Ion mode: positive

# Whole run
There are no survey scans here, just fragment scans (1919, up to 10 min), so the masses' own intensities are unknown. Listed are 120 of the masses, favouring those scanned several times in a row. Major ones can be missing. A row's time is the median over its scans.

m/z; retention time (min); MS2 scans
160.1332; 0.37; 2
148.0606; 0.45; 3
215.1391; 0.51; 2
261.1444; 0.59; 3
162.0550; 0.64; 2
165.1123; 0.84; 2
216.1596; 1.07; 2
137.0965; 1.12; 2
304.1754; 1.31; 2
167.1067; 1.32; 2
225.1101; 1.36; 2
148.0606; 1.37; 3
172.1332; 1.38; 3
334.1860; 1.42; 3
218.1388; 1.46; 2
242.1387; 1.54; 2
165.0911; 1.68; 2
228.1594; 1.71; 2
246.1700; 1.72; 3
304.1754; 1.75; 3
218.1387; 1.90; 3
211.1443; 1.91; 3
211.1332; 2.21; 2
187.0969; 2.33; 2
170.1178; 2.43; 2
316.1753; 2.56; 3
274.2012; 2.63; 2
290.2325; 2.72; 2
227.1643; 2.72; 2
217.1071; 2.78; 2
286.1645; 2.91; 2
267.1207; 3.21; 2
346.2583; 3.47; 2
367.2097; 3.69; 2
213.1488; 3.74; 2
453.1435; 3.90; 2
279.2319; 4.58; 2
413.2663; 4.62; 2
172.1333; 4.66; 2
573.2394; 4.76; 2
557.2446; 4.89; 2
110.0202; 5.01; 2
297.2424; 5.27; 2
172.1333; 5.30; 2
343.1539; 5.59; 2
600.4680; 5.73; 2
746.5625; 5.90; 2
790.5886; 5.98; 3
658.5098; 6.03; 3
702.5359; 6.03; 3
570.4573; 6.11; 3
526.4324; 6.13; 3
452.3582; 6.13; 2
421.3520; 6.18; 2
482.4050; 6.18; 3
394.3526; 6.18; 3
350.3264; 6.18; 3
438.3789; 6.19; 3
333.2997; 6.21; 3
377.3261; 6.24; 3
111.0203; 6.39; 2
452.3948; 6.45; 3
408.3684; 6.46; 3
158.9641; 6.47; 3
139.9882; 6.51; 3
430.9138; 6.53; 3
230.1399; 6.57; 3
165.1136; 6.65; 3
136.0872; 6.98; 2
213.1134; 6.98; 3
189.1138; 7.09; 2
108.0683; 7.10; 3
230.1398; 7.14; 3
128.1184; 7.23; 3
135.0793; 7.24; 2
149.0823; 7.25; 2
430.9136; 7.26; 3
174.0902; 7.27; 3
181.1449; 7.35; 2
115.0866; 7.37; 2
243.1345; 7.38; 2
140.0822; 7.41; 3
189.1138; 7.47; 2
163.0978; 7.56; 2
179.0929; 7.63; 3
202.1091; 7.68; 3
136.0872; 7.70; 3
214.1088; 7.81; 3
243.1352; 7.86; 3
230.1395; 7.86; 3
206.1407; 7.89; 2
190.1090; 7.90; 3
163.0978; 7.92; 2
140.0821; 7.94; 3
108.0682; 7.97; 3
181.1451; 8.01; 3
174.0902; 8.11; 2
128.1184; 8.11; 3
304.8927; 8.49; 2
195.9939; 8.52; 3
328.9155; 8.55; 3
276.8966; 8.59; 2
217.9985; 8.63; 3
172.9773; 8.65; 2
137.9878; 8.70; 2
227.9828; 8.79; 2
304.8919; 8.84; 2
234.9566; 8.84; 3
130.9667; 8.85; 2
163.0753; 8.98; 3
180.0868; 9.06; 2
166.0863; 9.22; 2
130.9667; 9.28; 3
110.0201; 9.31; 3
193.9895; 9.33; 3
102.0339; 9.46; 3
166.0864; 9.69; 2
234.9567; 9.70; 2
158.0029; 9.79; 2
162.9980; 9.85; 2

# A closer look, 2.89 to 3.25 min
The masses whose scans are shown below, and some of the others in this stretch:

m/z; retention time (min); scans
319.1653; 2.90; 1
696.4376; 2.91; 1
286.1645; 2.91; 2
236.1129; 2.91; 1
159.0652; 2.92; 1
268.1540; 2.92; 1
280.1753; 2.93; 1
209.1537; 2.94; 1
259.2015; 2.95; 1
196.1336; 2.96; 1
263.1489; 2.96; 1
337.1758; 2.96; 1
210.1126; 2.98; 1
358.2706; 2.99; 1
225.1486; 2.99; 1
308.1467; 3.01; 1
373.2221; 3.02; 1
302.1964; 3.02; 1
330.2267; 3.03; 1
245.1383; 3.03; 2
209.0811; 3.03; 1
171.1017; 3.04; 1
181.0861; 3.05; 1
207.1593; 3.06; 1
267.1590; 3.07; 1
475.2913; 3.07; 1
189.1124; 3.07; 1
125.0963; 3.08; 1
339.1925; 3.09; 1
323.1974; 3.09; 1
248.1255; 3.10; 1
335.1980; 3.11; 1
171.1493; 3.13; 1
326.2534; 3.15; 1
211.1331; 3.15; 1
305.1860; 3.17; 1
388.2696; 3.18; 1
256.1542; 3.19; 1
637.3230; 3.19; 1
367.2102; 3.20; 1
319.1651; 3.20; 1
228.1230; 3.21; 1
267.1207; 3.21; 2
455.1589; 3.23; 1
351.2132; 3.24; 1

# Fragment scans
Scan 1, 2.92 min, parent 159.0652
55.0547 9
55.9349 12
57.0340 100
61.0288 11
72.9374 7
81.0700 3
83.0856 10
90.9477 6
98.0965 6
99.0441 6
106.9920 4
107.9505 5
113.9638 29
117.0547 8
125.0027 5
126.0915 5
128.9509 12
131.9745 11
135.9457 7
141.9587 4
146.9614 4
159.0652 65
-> Ion formula C7H11O4+; adduct and structure open. May be an in-source fragment. (p = 0.93).
Annotated peaks: 159.0652 = C7H11O4+ (precursor) | 117.0547 = C5H9O3+ (loss of C2H2O) | 99.0441 = C5H7O2+ (loss of C2H4O2) | 61.0288 = C2H5O2+ (loss of C5H6O2) | 57.0340 = C3H5O+ | 55.0547 = C4H7+

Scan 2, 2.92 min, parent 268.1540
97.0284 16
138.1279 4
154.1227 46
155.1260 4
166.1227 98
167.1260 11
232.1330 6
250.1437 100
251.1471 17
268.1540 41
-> Ion formula C14H22NO4+; adduct and structure open. (p = 0.99).
Annotated peaks: 268.1540 = C14H22NO4+ (precursor) | 250.1437 = C14H20NO3+ (loss of H2O) | 232.1330 = C14H18NO2+ (loss of 2 H2O) | 166.1227 = C10H16NO+ | 154.1227 = C9H16NO+ | 138.1279 = C9H16N+ | 97.0284 = C5H5O2+

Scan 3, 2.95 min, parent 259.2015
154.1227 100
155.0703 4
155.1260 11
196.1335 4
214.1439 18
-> Ion formula probably C13H27N2O3+. (p = 0.83).
Annotated peaks: 214.1439 = C11H20NO3+ (loss of C2H7N) | 196.1335 = C11H18NO2+ | 154.1227 = C9H16NO+
Candidates for C13H23NO3 [M+NH4]+, with the chance of each: 2-[1-[(butanoylamino)methyl]cyclohexyl]acetic acid, CCCC(=O)NCC1(CC(=O)O)CCCCC1 (0.49) | 2-[1-[(2-methylpropanoylamino)methyl]cyclohexyl]acetic acid, CC(C)C(=O)NCC1(CC(=O)O)CCCCC1 (0.03) | something else (0.48)

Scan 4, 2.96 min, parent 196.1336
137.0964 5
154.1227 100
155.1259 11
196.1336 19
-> Ion formula probably C11H18NO2+. (p = 0.60).
Annotated peaks: 196.1336 = C11H18NO2+ (precursor) | 154.1227 = C9H16NO+ (loss of C2H2O) | 137.0964 = C9H13O+ (loss of C2H5NO)

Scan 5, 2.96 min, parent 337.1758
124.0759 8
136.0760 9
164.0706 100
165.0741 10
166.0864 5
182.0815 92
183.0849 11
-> Likely formula C17H24N2O5 ([M+H]+, ion C17H25N2O5+). A better scan would help confirm this. (p = 0.76).
Annotated peaks: 182.0815 = C9H12NO3+ | 166.0864 = C9H12NO2+ | 164.0706 = C9H10NO2+ | 136.0760 = C8H10NO+ | 124.0759 = C7H10NO+

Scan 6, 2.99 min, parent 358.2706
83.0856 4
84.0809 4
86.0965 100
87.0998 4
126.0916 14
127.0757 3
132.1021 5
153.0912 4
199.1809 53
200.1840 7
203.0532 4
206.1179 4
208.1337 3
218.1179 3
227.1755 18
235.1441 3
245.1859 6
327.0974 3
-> Likely formula C18H35N3O4 ([M+H]+, ion C18H36N3O4+). (p = 0.94).
Annotated peaks: 245.1859 = C12H25N2O3+ | 227.1755 = C12H23N2O2+ | 199.1809 = C11H23N2O+ | 132.1021 = C6H14NO2+ | 126.0916 = C7H12NO+ | 86.0965 = C5H12N+ | 84.0809 = C5H10N+
Candidates for C18H35N3O4 [M+H]+, with the chance of each: Leu-leu-leu, CC(C)CC(N)C(=O)NC(CC(C)C)C(=O)NC(CC(C)C)C(=O)O (0.15) | Ile-Ile-Ile, CCC(C)C(N)C(=O)NC(C(=O)NC(C(=O)O)C(C)CC)C(C)CC (0.04) | something else (0.81)

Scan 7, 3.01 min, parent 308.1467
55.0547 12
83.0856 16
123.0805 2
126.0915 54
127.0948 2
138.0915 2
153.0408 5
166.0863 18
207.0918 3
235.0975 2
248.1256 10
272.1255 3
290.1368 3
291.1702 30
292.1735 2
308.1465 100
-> Ion formula C14H23NNaO5+; adduct and structure open. Another ion of the same compound would help confirm this. (p = 0.95).
Annotated peaks: 308.1465 = C14H23NNaO5+ (precursor) | 290.1368 = C14H21NNaO4+ (loss of H2O) | 248.1256 = C12H19NNaO3+ (loss of C2H4O2) | 235.0975 = C13H15O4+ | 166.0863 = C9H12NO2+ | 126.0915 = C7H12NO+ | 83.0856 = C6H11+ | 55.0547 = C4H7+

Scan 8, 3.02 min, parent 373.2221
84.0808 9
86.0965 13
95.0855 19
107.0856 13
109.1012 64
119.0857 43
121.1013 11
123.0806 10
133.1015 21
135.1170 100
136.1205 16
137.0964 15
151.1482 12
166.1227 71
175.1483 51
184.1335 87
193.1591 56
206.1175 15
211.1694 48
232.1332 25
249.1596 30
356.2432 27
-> Precursor loses C6H10O5 to 211.1694, C6H12O6 to 193.1591. By mass alone: 166.1227 C10H16NO+, 151.1482 C11H19+, 137.0964 C9H13O+, 135.1170 C10H15+, 133.1015 C10H13+, 123.0806 C8H11O+, 121.1013 C9H13+, 119.0857 C9H11+, 109.1012 C8H13+, 107.0856 C8H11+, 95.0855 C7H11+, 86.0965 C5H12N+, 84.0808 C5H10N+.

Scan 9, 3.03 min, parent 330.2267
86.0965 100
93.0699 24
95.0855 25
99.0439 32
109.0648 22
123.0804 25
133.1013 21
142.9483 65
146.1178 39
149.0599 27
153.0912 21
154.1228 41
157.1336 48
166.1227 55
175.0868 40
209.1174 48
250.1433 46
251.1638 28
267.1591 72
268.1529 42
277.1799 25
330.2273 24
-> Ion formula probably C17H32NO5+. A better scan would help confirm this. (p = 0.75).
Annotated peaks: 330.2273 = C17H32NO5+ (precursor) | 277.1799 = C17H25O3+ (loss of 2 H2O + NH3) | 267.1591 = C15H23O4+ | 251.1638 = C15H23O3+ | 250.1433 = C14H20NO3+ | 166.1227 = C10H16NO+ | 154.1228 = C9H16NO+ | 153.0912 = C9H13O2+ | 149.0599 = C9H9O2+ | 146.1178 = C7H16NO2+ | 133.1013 = C10H13+ | 123.0804 = C8H11O+ | 109.0648 = C7H9O+ | 99.0439 = C5H7O2+ | 95.0855 = C7H11+ | 93.0699 = C7H9+ | 86.0965 = C5H12N+
Candidates for C17H28O5 [M+NH4]+, with the chance of each: Arteether, CCOC1OC2OC3(C)CCC4C(C)CCC(C1C)C24OO3 (0.12) | something else (0.88)

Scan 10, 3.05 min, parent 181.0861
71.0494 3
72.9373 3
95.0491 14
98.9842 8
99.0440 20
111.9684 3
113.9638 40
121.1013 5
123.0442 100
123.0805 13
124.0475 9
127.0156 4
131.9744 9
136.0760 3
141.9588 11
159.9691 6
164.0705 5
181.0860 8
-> Ion formula C10H13O3+; adduct and structure open. (p = 0.99).
Annotated peaks: 181.0860 = C10H13O3+ (precursor) | 123.0805 = C8H11O+ (loss of C2H2O2) | 123.0442 = C7H7O2+ (loss of C3H6O) | 99.0440 = C5H7O2+ (loss of C5H6O) | 95.0491 = C6H7O+ (loss of C4H6O2)

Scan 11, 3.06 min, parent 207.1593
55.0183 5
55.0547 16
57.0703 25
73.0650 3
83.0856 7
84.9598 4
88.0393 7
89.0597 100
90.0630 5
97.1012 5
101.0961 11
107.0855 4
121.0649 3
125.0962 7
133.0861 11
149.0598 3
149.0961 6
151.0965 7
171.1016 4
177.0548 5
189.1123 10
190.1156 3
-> Likely Triethylene glycol monobutyl ether, CCCCOCCOCCOCCO (C10H22O4, [M+H]+). (p = 0.83).
Annotated peaks: 151.0965 = C6H15O4+ (loss of C4H8) | 133.0861 = C6H13O3+ (loss of C4H10O) | 125.0962 = C8H13O+ | 101.0961 = C6H13O+ | 97.1012 = C7H13+ | 89.0597 = C4H9O2+ | 83.0856 = C6H11+ | 57.0703 = C4H9+ | 55.0547 = C4H7+ | 55.0183 = C3H3O+
Candidates for C10H22O4 [M+H]+, with the chance of each: Triethylene glycol monobutyl ether, CCCCOCCOCCOCCO (0.83) | something else (0.17)

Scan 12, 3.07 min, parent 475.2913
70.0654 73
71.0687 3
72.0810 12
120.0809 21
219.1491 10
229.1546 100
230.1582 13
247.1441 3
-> Ion formula C25H39N4O5+; adduct and structure open. (p = 1.00).
Annotated peaks: 229.1546 = C11H21N2O3+ | 219.1491 = C13H19N2O+ | 120.0809 = C8H10N+ | 72.0810 = C4H10N+ | 70.0654 = C4H8N+

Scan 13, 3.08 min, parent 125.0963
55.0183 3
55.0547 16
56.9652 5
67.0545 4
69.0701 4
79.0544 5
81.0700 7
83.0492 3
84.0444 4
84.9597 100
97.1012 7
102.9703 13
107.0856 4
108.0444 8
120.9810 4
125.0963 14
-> Likely formula C8H12O ([M+H]+, ion C8H13O+). Much of the strong signal is not assigned to this ion.

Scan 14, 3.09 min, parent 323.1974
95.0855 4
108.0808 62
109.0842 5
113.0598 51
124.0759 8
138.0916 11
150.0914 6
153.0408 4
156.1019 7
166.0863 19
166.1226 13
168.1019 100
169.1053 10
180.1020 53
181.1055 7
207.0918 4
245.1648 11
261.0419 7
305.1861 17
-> Ion formula probably C17H27N2O4+. (p = 0.64).
Annotated peaks: 305.1861 = C17H25N2O3+ (loss of H2O) | 245.1648 = C15H21N2O+ (loss of C2H6O3) | 180.1020 = C10H14NO2+ | 168.1019 = C9H14NO2+ | 166.1226 = C10H16NO+ | 166.0863 = C9H12NO2+ | 156.1019 = C8H14NO2+ | 150.0914 = C9H12NO+ | 138.0916 = C8H12NO+ | 124.0759 = C7H10NO+ | 113.0598 = C6H9O2+ | 108.0808 = C7H10N+ | 95.0855 = C7H11+

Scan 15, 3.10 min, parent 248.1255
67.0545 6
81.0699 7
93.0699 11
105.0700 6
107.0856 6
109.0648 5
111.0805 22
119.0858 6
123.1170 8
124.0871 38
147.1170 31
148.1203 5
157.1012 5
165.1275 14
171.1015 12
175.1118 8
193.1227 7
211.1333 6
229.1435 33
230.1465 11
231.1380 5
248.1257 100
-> Ion formula C12H19NNaO3+; adduct and structure open. Another ion of the same compound would help confirm this. (p = 0.96).
Annotated peaks: 248.1257 = C12H19NNaO3+ (precursor) | 211.1333 = C12H19O3+ (loss of NNa) | 193.1227 = C12H17O2+ (loss of H2NNaO) | 175.1118 = C12H15O+ | 171.1015 = C9H15O3+ (loss of C3H4NNa) | 165.1275 = C11H17O+ (loss of CH2NNaO2) | 157.1012 = C12H13+ | 147.1170 = C11H15+ | 123.1170 = C9H15+ | 119.0858 = C9H11+ | 111.0805 = C7H11O+ | 109.0648 = C7H9O+ | 107.0856 = C8H11+ | 105.0700 = C8H9+ | 93.0699 = C7H9+ | 81.0699 = C6H9+ | 67.0545 = C5H7+

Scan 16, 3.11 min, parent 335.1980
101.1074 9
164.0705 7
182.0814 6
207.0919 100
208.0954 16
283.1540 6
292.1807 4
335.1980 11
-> Likely formula C19H22N6 ([M+H]+, ion C19H23N6+). (p = 0.97). Likely class: Benzene and substituted derivatives.
Annotated peaks: 335.1980 = C19H23N6+ (precursor) | 207.0919 = C14H11N2+ | 101.1074 = C5H13N2+
Candidates for C19H22N6 [M+H]+, with the chance of each: CCCCC(N)=NCc1ccc(-c2ccccc2-c2nn[nH]n2)cc1 (0.29) | CN1CCN(Cc2ccc(-c3ccccc3-c3nn[nH]n3)cc2)CC1 (0.17) | something else (0.54)

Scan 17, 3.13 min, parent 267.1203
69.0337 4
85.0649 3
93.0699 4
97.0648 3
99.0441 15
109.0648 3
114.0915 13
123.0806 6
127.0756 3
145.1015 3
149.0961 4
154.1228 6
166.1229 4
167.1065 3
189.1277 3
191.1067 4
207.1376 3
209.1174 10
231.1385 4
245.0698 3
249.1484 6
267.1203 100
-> Likely formula C12H20O5 ([M+Na]+, ion C12H20NaO5+). (p = 0.83).
Annotated peaks: 267.1203 = C12H20NaO5+ (precursor) | 209.1174 = C12H17O3+ | 191.1067 = C12H15O2+ | 167.1065 = C10H15O2+ | 149.0961 = C10H13O+ | 145.1015 = C11H13+ | 127.0756 = C7H11O2+ | 123.0806 = C8H11O+ | 109.0648 = C7H9O+ | 99.0441 = C5H7O2+ | 97.0648 = C6H9O+ | 93.0699 = C7H9+ | 85.0649 = C5H9O+ | 69.0337 = C4H5O+

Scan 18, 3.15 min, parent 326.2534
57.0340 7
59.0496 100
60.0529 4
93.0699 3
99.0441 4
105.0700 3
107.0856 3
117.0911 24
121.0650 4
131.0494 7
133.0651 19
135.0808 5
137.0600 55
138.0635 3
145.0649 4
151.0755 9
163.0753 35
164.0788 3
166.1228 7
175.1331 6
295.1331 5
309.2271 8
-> Likely PPG (5), CC(O)COC(C)COC(C)COC(C)COC(C)CO or a close isomer (C15H32O6, [M+NH4]+). (p = 0.73). Likely class: Organooxygen compounds.
Annotated peaks: 309.2271 = C15H33O6+ (loss of NH3) | 175.1331 = C9H19O3+ | 166.1228 = C10H16NO+ | 151.0755 = C9H11O2+ | 137.0600 = C8H9O2+ | 135.0808 = C9H11O+ | 133.0651 = C9H9O+ | 121.0650 = C8H9O+ | 117.0911 = C6H13O2+ | 59.0496 = C3H7O+ | 57.0340 = C3H5O+
Candidates for C15H32O6 [M+NH4]+, with the chance of each: PPG (5), CC(O)COC(C)COC(C)COC(C)COC(C)CO (0.27) | OCCCOCCCOCCCOCCCOCCCO (0.15) | something else (0.58)

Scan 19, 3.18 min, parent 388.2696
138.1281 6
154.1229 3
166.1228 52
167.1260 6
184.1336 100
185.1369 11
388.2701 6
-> Ranked ion formulas (unconfirmed): C20H38NO6+ 0.52. If C20H38NO6+: peaks explained: 184.1336 C10H18NO2+, 166.1228 C10H16NO+.

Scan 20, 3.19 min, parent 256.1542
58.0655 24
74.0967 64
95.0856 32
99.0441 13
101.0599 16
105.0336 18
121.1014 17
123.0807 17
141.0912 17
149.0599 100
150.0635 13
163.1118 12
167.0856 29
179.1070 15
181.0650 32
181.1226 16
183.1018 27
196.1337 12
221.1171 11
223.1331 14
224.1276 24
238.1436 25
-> Ion formula C13H22NO4+; adduct and structure open. (p = 0.95).
Annotated peaks: 238.1436 = C13H20NO3+ (loss of H2O) | 224.1276 = C12H18NO3+ (loss of CH4O) | 221.1171 = C13H17O3+ (loss of H2O + NH3) | 196.1337 = C11H18NO2+ (loss of C2H4O2) | 183.1018 = C10H15O3+ (loss of C3H7NO) | 181.1226 = C11H17O2+ (loss of C2H5NO2) | 179.1070 = C11H15O2+ (loss of C2H7NO2) | 167.0856 = C13H11+ | 163.1118 = C11H15O+ (loss of C2H7NO3) | 141.0912 = C8H13O2+ | 123.0807 = C8H11O+ | 121.1014 = C9H13+ | 105.0336 = C7H5O+ | 101.0599 = C5H9O2+ | 99.0441 = C5H7O2+ | 95.0856 = C7H11+

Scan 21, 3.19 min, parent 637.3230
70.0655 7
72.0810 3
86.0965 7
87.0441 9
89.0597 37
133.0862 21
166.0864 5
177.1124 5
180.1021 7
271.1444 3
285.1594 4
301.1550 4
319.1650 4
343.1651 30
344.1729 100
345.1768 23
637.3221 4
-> By mass alone: 133.0862 C6H13O3+, 89.0597 C4H9O2+, 87.0441 C4H7O2+, 86.0965 C5H12N+, 70.0655 C4H8N+.

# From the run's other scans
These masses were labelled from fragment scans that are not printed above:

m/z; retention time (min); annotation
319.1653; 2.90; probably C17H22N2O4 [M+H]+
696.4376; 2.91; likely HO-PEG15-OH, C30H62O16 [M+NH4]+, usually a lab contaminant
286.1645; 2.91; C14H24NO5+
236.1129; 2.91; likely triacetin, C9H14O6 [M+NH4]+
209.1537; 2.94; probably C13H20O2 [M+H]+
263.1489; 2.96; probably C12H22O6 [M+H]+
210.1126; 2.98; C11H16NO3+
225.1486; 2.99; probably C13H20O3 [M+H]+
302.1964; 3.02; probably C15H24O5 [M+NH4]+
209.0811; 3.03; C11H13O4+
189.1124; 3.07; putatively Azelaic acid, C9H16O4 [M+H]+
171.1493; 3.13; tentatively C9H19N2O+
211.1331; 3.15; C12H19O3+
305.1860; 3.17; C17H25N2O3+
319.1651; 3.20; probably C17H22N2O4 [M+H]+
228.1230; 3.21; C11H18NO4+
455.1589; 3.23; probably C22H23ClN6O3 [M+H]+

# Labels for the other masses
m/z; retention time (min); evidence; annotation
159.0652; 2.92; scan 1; C7H11O4+
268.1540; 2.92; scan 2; C14H22NO4+
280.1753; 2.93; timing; probably [M+NH4]+ of the molecule that gives 263.1489 (C12H22O6)
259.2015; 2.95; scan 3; tentatively C13H27N2O3+
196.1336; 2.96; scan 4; tentatively C11H18NO2+
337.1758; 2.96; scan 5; probably C17H24N2O5 [M+H]+
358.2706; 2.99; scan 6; probably C18H35N3O4 [M+H]+
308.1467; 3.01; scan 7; probably C14H23NNaO5+
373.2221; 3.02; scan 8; unlabelled
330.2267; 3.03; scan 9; tentatively C17H32NO5+
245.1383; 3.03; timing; probably [M+H-H2O]+ of the molecule that gives 263.1489 (C12H22O6)
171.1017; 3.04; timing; probably [M+H-H2O]+ of the molecule that gives 189.1124 (putatively Azelaic acid)
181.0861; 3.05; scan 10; C10H13O3+
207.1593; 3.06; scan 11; likely Triethylene glycol monobutyl ether, C10H22O4 [M+H]+, usually a lab contaminant
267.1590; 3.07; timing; probably [M+H-H2O]+ of the molecule that gives 302.1964 (C15H24O5)
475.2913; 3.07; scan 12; C25H39N4O5+
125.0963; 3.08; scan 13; probably C8H12O [M+H]+ (the spectrum may be mixed)
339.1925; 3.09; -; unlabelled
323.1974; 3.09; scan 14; tentatively C17H27N2O4+
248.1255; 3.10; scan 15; probably C12H19NNaO3+
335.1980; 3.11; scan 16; probably C19H22N6 [M+H]+
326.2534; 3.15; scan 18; likely PPG (5) or an isomer, C15H32O6 [M+NH4]+, usually a lab contaminant
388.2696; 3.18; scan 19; unlabelled
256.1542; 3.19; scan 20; C13H22NO4+
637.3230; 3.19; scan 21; unlabelled
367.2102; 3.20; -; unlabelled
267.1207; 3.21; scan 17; probably C12H20O5 [M+Na]+
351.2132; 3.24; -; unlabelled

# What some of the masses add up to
- At 2.96 min, 3 masses probably come from one molecule, C12H22O6: 263.1489 [M+H]+, 280.1753 [M+NH4]+ and 245.1383 [M+H-H2O]+.
- At 3.02 min, 2 masses probably come from one molecule, C15H24O5: 302.1964 [M+NH4]+ and 267.1590 [M+H-H2O]+.
- At 3.07 min, 2 masses probably come from one molecule, putatively Azelaic acid (C9H16O4): 189.1124 [M+H]+ and 171.1017 [M+H-H2O]+.